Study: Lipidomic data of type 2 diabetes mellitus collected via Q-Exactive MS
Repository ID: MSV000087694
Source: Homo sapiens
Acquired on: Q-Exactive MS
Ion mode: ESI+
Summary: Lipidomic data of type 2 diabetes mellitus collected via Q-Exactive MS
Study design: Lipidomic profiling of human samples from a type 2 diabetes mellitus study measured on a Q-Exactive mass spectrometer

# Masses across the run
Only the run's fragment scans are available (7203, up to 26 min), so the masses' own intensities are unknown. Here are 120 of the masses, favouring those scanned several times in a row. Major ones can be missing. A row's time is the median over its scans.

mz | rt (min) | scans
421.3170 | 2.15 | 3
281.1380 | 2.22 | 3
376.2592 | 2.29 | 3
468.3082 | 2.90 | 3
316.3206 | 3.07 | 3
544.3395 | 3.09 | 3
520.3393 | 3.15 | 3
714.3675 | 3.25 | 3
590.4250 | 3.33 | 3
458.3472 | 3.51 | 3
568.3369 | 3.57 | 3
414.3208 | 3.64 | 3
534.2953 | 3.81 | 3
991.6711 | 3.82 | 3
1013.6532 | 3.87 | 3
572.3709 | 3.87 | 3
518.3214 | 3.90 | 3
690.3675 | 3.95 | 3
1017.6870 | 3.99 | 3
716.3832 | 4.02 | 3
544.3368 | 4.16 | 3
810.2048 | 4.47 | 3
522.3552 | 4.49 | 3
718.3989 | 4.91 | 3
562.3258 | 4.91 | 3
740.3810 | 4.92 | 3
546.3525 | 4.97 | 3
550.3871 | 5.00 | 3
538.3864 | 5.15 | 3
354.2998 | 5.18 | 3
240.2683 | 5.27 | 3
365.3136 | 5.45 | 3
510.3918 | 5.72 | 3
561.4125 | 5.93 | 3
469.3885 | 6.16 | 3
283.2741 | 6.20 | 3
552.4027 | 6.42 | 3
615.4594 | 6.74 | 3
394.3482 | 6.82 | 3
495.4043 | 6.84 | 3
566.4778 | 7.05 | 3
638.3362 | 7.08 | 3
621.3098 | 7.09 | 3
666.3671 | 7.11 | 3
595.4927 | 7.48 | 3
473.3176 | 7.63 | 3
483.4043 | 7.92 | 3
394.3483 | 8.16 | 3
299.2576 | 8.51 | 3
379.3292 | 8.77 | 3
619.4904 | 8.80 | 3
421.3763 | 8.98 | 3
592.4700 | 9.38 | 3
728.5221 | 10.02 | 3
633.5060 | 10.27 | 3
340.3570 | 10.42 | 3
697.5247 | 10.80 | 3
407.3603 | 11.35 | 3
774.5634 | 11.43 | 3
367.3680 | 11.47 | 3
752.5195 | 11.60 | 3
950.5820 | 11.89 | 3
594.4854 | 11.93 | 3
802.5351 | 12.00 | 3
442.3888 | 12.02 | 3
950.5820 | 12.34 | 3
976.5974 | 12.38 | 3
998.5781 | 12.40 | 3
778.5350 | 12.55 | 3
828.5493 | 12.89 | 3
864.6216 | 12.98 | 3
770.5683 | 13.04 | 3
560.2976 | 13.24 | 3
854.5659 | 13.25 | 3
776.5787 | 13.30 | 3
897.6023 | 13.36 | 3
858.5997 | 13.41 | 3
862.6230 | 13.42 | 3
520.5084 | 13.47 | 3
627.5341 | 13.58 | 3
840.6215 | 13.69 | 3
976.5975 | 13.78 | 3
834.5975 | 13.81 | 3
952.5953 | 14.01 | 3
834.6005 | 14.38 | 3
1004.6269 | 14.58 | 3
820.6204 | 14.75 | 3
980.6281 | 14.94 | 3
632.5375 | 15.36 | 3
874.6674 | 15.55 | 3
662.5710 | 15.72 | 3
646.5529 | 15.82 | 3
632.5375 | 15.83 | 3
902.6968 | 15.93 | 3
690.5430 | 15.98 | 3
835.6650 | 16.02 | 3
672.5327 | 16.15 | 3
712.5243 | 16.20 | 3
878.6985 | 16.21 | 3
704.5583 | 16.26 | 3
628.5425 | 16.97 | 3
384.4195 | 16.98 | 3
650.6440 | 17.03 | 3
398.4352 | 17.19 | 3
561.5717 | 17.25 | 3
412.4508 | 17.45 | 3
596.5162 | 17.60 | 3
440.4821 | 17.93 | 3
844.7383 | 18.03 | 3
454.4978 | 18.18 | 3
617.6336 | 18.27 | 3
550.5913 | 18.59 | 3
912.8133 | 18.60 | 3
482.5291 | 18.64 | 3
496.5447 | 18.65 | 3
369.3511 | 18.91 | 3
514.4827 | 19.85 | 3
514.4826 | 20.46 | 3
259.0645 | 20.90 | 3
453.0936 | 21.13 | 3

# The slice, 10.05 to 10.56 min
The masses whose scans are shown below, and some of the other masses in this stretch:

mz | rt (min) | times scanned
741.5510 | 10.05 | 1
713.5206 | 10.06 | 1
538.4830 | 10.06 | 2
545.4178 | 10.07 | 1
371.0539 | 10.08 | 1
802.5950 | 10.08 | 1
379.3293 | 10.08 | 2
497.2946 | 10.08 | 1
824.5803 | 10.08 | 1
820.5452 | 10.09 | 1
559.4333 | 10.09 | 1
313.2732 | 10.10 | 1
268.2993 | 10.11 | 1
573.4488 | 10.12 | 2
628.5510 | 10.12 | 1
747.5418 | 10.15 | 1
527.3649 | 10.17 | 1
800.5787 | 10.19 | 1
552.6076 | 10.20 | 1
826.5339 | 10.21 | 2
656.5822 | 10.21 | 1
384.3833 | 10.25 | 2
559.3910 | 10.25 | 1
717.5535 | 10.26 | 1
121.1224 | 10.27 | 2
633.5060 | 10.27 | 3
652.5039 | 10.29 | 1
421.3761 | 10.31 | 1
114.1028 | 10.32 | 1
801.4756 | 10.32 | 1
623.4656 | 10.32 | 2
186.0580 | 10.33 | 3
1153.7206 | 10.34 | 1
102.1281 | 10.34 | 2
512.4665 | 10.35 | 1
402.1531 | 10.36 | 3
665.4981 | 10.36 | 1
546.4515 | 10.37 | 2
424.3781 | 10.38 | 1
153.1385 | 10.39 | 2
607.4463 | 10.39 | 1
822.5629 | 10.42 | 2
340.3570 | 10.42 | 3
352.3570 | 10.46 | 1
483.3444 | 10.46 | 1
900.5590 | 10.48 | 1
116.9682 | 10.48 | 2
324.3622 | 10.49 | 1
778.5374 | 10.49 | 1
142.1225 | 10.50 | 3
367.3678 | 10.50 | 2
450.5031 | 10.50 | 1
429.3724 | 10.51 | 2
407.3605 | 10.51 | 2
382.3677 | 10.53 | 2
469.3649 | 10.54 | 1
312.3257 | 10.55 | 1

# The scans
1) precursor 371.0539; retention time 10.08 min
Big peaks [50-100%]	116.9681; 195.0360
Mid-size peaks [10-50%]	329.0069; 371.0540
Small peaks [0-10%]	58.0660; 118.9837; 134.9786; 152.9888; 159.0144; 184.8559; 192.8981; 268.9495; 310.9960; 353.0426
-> Likely metal adduct ion. Estimated probability 0.78.

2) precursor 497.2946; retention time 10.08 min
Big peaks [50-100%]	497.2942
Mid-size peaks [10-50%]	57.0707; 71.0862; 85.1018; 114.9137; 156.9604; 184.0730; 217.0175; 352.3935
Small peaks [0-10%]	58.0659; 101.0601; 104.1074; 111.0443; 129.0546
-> Low-mass fragments fit 129.0546 C6H9O3+, 111.0443 C6H7O2+, 104.1074 C5H14NO+, 101.0601 C5H9O2+, 85.1018 C6H13+, 71.0862 C5H11+. Formula: undetermined. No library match.

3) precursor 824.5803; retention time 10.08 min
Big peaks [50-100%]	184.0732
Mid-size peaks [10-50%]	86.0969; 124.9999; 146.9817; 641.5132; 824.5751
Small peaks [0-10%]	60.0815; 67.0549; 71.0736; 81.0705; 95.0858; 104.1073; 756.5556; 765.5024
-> Probably PC 38:5;O, C46H82NO9P, as [M+H]+. This scan alone may not settle the call. Estimated probability 0.86.
Peak assignments:
- 824.5751 = precursor
- 756.5556 = C42H79NO8P+ loss of C4H4O
- 641.5132 = C34H74O8P+ loss of C12H9NO
- 184.0732 = C5H15NO4P+
- 124.9999 = C2H6O4P+
- 95.0858 = C7H11+
- 86.0969 = C5H12N+
- 60.0815 = C3H10N+

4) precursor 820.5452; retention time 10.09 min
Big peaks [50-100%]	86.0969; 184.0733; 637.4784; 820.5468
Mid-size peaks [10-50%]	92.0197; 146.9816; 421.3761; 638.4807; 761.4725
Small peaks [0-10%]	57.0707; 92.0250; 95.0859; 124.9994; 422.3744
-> C44H80NNaO9P+; most likely C44H80NO9P as [M+Na]+. No structure assigned. Estimated probability 0.75.
Peak assignments:
- 820.5468 = precursor
- 761.4725 = C41H71NaO9P+ loss of C3H9N
- 146.9816 = C2H5NaO4P+
- 95.0859 = C7H11+
- 86.0969 = C5H12N+
- 57.0707 = C4H9+

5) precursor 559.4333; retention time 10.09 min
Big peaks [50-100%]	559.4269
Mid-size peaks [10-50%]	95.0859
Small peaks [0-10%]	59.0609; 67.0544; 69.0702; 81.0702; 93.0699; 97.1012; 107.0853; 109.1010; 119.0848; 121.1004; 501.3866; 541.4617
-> Low-mass fragments fit 109.1010 C8H13+, 107.0853 C8H11+, 97.1012 C7H13+, 95.0859 C7H11+, 93.0699 C7H9+, 81.0702 C6H9+, 69.0702 C5H9+, 67.0544 C5H7+, 59.0609 C2H7N2+. Formula: undetermined. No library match.

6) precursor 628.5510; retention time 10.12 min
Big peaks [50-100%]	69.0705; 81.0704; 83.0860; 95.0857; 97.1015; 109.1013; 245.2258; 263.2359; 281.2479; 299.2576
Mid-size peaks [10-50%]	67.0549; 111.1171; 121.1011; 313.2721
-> C37H74NO6+; most likely C37H70O6 as [M+NH4]+. No structure assigned. Estimated probability 0.85.
Peak assignments:
- 281.2479 = C18H33O2+
- 121.1011 = C9H13+
- 111.1171 = C8H15+
- 109.1013 = C8H13+
- 97.1015 = C7H13+
- 95.0857 = C7H11+
- 83.0860 = C6H11+
- 81.0704 = C6H9+
- 69.0705 = C5H9+
- 67.0549 = C5H7+

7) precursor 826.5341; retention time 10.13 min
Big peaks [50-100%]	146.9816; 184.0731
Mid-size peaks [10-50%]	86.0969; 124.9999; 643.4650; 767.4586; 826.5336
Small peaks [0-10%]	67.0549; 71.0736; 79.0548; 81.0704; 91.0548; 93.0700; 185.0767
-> Ion formula probably C46H78NNaO8P+. Estimated probability 0.84. Likely class: Glycerophospholipids.
Peak assignments:
- 826.5336 = precursor
- 146.9816 = C2H5NaO4P+
- 93.0700 = C7H9+
- 91.0548 = C7H7+
- 86.0969 = C5H12N+
- 81.0704 = C6H9+
- 79.0548 = C6H7+
- 67.0549 = C5H7+

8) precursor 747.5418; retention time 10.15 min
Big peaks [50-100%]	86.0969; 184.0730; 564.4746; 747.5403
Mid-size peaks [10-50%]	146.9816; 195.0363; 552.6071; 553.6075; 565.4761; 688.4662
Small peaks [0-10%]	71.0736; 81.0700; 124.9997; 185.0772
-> Ion formula C41H77N2NaO6P+; adduct and structure open.

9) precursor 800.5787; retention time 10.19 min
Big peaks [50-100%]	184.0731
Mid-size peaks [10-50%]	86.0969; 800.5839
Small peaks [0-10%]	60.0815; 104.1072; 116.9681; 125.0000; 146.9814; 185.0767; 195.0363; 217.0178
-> Ion formula probably C44H83NO9P+. Estimated probability 0.88. Likely class: Glycerophospholipids.
Peak assignments:
- 800.5839 = precursor
- 184.0731 = C5H15NO4P+
- 125.0000 = C2H6O4P+
- 86.0969 = C5H12N+

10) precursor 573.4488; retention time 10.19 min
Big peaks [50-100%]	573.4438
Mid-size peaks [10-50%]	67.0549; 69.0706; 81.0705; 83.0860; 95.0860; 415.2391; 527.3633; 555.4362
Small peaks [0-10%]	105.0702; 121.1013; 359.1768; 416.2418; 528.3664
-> Low-mass fragments fit 121.1013 C9H13+, 105.0702 C8H9+, 95.0860 C7H11+, 83.0860 C6H11+, 81.0705 C6H9+, 69.0706 C5H9+, 67.0549 C5H7+. Formula: undetermined. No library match.

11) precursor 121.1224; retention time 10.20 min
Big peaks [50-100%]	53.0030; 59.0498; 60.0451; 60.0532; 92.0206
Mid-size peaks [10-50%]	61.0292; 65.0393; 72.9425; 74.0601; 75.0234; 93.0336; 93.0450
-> Formula: undetermined. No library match.

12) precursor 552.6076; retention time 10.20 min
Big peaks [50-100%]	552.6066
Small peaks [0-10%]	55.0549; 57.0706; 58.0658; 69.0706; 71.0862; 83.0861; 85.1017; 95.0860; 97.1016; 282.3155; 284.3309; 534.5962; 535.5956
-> C37H78NO+; most likely C37H77NO as [M+H]+. No structure assigned. Estimated probability 0.85.
Peak assignments:
- 552.6066 = precursor
- 282.3155 = C19H40N+
- 97.1016 = C7H13+
- 95.0860 = C7H11+
- 85.1017 = C6H13+
- 83.0861 = C6H11+
- 71.0862 = C5H11+
- 69.0706 = C5H9+
- 58.0658 = C3H8N+
- 57.0706 = C4H9+
- 55.0549 = C4H7+
Chance of each structure for C37H77NO [M+H]+:
- 0.12 CCCCCCCCCCCCCCCCCCN(C)CC(O)CCCCCCCCCCCCCCCC (in silico)
- 0.88 not listed

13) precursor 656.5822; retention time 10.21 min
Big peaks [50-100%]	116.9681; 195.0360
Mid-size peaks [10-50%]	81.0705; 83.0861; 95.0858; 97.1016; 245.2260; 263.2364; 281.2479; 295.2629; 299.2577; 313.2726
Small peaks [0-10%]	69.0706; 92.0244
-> Low-mass fragments fit 97.1016 C7H13+, 95.0858 C7H11+, 92.0244 C4H2N3+, 83.0861 C6H11+, 81.0705 C6H9+, 69.0706 C5H9+. Formula: undetermined. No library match.

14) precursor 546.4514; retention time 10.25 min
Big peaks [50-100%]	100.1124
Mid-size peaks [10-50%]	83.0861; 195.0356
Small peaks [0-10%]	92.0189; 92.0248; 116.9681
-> Candidate ion formulas, none certain: C34H60NO4+ 0.80. Under C34H60NO4+: assigned ions: 100.1124 C6H14N+, 83.0861 C6H11+. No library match.

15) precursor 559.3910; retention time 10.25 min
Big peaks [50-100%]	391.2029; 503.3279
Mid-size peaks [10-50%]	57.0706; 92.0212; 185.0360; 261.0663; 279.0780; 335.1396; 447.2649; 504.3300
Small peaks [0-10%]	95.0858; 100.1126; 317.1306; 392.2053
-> Low-mass fragments fit 100.1126 C6H14N+, 95.0858 C7H11+, 57.0706 C4H9+. Formula: undetermined. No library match.

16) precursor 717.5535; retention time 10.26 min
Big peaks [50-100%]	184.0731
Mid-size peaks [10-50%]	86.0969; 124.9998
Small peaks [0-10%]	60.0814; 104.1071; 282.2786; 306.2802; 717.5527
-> Ion formula probably C39H78N2O7P+.
Peak assignments:
- 717.5527 = precursor
- 184.0731 = C5H15NO4P+
- 124.9998 = C2H6O4P+
- 86.0969 = C5H12N+

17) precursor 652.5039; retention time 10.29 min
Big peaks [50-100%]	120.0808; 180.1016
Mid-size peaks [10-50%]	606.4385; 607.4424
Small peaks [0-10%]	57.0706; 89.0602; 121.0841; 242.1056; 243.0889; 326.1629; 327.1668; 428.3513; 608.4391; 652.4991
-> Ion formula probably C40H66N3O4+. Estimated probability 0.69.
Peak assignments:
- 652.4991 = precursor
- 606.4385 = C38H58N2O4+•
- 180.1016 = C10H14NO2+
- 120.0808 = C8H10N+

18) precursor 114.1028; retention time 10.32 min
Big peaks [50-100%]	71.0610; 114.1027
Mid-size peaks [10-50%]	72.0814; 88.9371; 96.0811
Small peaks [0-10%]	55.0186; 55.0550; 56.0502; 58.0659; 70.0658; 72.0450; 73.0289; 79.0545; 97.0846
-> C5H12N3+; most likely C5H11N3 as [M+H]+. No structure assigned. Estimated probability 0.73.
Peak assignments:
- 114.1027 = precursor
- 72.0814 = C4H10N+ loss of CH2N2
- 71.0610 = C3H7N2+ loss of C2H5N
- 70.0658 = C4H8N+ loss of CH4N2
- 58.0659 = C3H8N+ loss of C2H4N2

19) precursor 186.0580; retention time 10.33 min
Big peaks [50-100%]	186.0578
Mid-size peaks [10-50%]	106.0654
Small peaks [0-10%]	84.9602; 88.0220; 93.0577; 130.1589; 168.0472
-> Ion formula probably C8H12NO2S+. Estimated probability 0.62.
Peak assignments:
- 186.0578 = precursor
- 168.0472 = C8H10NOS+ loss of H2O
- 106.0654 = C7H8N+ loss of CH4O2S
- 93.0577 = C6H7N+•
- 88.0220 = C3H6NS+ loss of C5H6O2

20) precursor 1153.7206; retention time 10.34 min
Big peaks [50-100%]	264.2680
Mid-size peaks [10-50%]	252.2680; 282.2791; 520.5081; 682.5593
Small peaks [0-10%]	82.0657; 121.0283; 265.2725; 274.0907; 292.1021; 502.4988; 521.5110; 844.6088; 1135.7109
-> Ion formula C57H105N2O21+; adduct and structure open.

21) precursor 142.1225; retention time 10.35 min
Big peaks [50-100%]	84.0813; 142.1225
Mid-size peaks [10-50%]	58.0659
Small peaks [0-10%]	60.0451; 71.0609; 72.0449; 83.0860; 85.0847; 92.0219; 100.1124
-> C8H16NO+; most likely C8H15NO as [M+H]+. No structure assigned. Estimated probability 0.72.
Peak assignments:
- 142.1225 = precursor
- 100.1124 = C6H14N+ loss of C2H2O
- 84.0813 = C5H10N+ loss of C3H6O
- 83.0860 = C6H11+ loss of C2H5NO
- 72.0449 = C3H6NO+ loss of C5H10
- 60.0451 = C2H6NO+ loss of C6H10
- 58.0659 = C3H8N+ loss of C5H8O

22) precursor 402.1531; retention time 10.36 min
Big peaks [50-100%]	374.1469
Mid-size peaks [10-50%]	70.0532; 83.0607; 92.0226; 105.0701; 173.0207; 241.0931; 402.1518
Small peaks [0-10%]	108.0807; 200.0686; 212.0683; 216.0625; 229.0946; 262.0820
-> Low-mass fragments fit 108.0807 C7H10N+, 105.0701 C8H9+, 83.0607 C4H7N2+. Candidate ion formulas, none certain: C15H22ClN9NaO+ 0.41. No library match.

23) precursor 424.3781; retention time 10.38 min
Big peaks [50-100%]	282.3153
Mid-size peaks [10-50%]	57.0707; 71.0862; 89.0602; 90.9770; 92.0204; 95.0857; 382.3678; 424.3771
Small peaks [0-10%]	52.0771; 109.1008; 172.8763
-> Ion formula probably C26H50NO3+. Estimated probability 0.63.
Peak assignments:
- 424.3771 = precursor
- 382.3678 = C24H48NO2+ loss of C2H2O
- 282.3153 = C19H40N+ loss of C7H10O3
- 109.1008 = C8H13+
- 95.0857 = C7H11+
- 71.0862 = C5H11+
- 57.0707 = C4H9+

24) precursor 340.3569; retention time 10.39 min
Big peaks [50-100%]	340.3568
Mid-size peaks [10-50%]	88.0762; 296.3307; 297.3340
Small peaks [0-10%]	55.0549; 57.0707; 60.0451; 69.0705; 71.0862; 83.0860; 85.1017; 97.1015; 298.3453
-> Ion formula C22H46NO+; adduct and structure open.

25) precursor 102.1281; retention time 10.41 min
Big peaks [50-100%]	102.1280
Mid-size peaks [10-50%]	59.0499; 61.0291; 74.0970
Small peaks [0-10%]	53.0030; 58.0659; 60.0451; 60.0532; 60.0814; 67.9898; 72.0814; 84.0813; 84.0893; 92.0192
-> Ion formula probably C6H16N+.

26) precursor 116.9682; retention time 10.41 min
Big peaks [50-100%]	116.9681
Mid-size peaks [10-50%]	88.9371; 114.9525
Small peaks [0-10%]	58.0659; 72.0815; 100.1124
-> Likely inorganic or metal-containing ion. Estimated probability 0.80.

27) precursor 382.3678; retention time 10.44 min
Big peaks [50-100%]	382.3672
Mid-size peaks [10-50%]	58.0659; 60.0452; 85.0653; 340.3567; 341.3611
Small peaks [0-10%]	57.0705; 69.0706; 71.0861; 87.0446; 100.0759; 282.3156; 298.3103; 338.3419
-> Ion formula probably C24H48NO2+. Estimated probability 0.84.
Peak assignments:
- 382.3672 = precursor
- 338.3419 = C22H44NO+ loss of C2H4O
- 298.3103 = C19H40NO+ loss of C5H8O
- 282.3156 = C19H40N+ loss of C5H8O2
- 100.0759 = C5H10NO+
- 87.0446 = C4H7O2+
- 85.0653 = C5H9O+
- 71.0861 = C5H11+
- 69.0706 = C5H9+
- 60.0452 = C2H6NO+
- 58.0659 = C3H8N+
- 57.0705 = C4H9+

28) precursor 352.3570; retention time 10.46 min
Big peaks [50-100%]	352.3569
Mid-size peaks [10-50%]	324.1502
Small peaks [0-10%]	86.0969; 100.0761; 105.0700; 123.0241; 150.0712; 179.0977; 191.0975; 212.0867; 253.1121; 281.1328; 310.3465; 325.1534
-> Neutral losses: C2H2O to 310.3465. Low-mass fragments fit 105.0700 C8H9+, 100.0761 C5H10NO+, 86.0969 C5H12N+. Formula: undetermined. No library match.

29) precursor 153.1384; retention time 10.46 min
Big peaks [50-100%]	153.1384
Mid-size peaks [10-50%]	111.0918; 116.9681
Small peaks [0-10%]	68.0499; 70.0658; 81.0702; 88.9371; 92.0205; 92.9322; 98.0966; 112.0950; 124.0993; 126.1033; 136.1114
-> Ion formula C9H17N2+; adduct and structure open.

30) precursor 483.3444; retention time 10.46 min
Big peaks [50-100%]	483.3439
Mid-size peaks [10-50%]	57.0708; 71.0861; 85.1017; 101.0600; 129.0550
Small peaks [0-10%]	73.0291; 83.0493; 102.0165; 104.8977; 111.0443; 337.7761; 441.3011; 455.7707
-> C29H48NaO4+; most likely C29H48O4 as [M+Na]+. No structure assigned. Estimated probability 0.87. Likely class: Benzene and substituted derivatives. Another ion of the same compound would help confirm this.
Peak assignments:
- 483.3439 = precursor
- 129.0550 = C6H9O3+
- 111.0443 = C6H7O2+
- 101.0600 = C5H9O2+
- 85.1017 = C6H13+
- 83.0493 = C5H7O+
- 73.0291 = C3H5O2+
- 71.0861 = C5H11+
- 57.0708 = C4H9+

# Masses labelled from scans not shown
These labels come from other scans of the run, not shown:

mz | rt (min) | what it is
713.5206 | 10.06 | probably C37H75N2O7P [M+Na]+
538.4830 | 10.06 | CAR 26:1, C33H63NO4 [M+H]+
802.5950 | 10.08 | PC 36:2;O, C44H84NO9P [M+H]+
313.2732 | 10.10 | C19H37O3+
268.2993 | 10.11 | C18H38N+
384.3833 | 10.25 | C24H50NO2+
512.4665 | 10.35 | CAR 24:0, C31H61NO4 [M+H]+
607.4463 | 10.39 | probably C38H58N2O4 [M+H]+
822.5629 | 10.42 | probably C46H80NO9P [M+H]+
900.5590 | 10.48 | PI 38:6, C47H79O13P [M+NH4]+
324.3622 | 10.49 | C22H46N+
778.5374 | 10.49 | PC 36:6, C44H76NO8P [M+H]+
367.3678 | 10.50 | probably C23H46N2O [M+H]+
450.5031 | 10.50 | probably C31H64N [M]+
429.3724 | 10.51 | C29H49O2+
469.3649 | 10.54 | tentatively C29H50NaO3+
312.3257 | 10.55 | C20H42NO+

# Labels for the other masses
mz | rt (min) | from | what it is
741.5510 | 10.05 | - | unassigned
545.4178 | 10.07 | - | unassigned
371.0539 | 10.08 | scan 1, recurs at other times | probably a metal adduct ion (perhaps background, or a peak's tail)
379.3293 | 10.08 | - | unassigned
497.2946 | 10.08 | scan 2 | unassigned
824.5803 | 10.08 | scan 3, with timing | likely PC 38:5;O, C46H82NO9P [M+H]+, though it may just be [M+Na]+ of the molecule that gives 802.5950 (PC 36:2;O)
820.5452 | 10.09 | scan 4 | probably C44H80NO9P [M+Na]+
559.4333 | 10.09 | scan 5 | unassigned
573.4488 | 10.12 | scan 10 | unassigned
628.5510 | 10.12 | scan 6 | probably C37H70O6 [M+NH4]+
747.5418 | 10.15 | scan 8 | probably C41H77N2NaO6P+
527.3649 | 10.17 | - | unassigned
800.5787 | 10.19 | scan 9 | tentatively C44H83NO9P+
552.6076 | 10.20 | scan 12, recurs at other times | probably C37H77NO [M+H]+ (perhaps background, or a peak's tail)
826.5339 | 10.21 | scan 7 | tentatively C46H78NNaO8P+
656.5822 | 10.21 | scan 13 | unassigned
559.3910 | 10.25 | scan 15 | unassigned
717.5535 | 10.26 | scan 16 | tentatively C39H78N2O7P+
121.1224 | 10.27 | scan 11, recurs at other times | unassigned (perhaps background, or a peak's tail)
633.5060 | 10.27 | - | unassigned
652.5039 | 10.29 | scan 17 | tentatively C40H66N3O4+
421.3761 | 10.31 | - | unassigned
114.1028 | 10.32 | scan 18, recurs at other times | probably C5H11N3 [M+H]+ (perhaps background, or a peak's tail)
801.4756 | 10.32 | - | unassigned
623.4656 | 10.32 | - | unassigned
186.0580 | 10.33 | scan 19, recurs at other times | tentatively C8H12NO2S+ (perhaps background, or a peak's tail)
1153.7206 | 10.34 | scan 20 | probably C57H105N2O21+
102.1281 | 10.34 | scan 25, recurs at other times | tentatively C6H16N+ (perhaps background, or a peak's tail)
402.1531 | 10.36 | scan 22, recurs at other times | unassigned (perhaps background, or a peak's tail)
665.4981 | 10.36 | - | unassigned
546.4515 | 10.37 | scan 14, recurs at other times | unassigned (perhaps background, or a peak's tail)
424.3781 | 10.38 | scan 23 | tentatively C26H50NO3+
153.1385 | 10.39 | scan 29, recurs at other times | probably C9H17N2+ (perhaps background, or a peak's tail)
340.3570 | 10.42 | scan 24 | probably C22H46NO+
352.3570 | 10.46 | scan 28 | unassigned
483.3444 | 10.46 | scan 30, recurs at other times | probably C29H48O4 [M+Na]+ (perhaps background, or a peak's tail)
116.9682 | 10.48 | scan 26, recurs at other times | probably an inorganic or metal-containing ion (perhaps background, or a peak's tail)
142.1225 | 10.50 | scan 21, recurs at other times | probably C8H15NO [M+H]+ (perhaps background, or a peak's tail)
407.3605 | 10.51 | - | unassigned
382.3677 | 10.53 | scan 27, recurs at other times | tentatively C24H48NO2+ (perhaps background, or a peak's tail)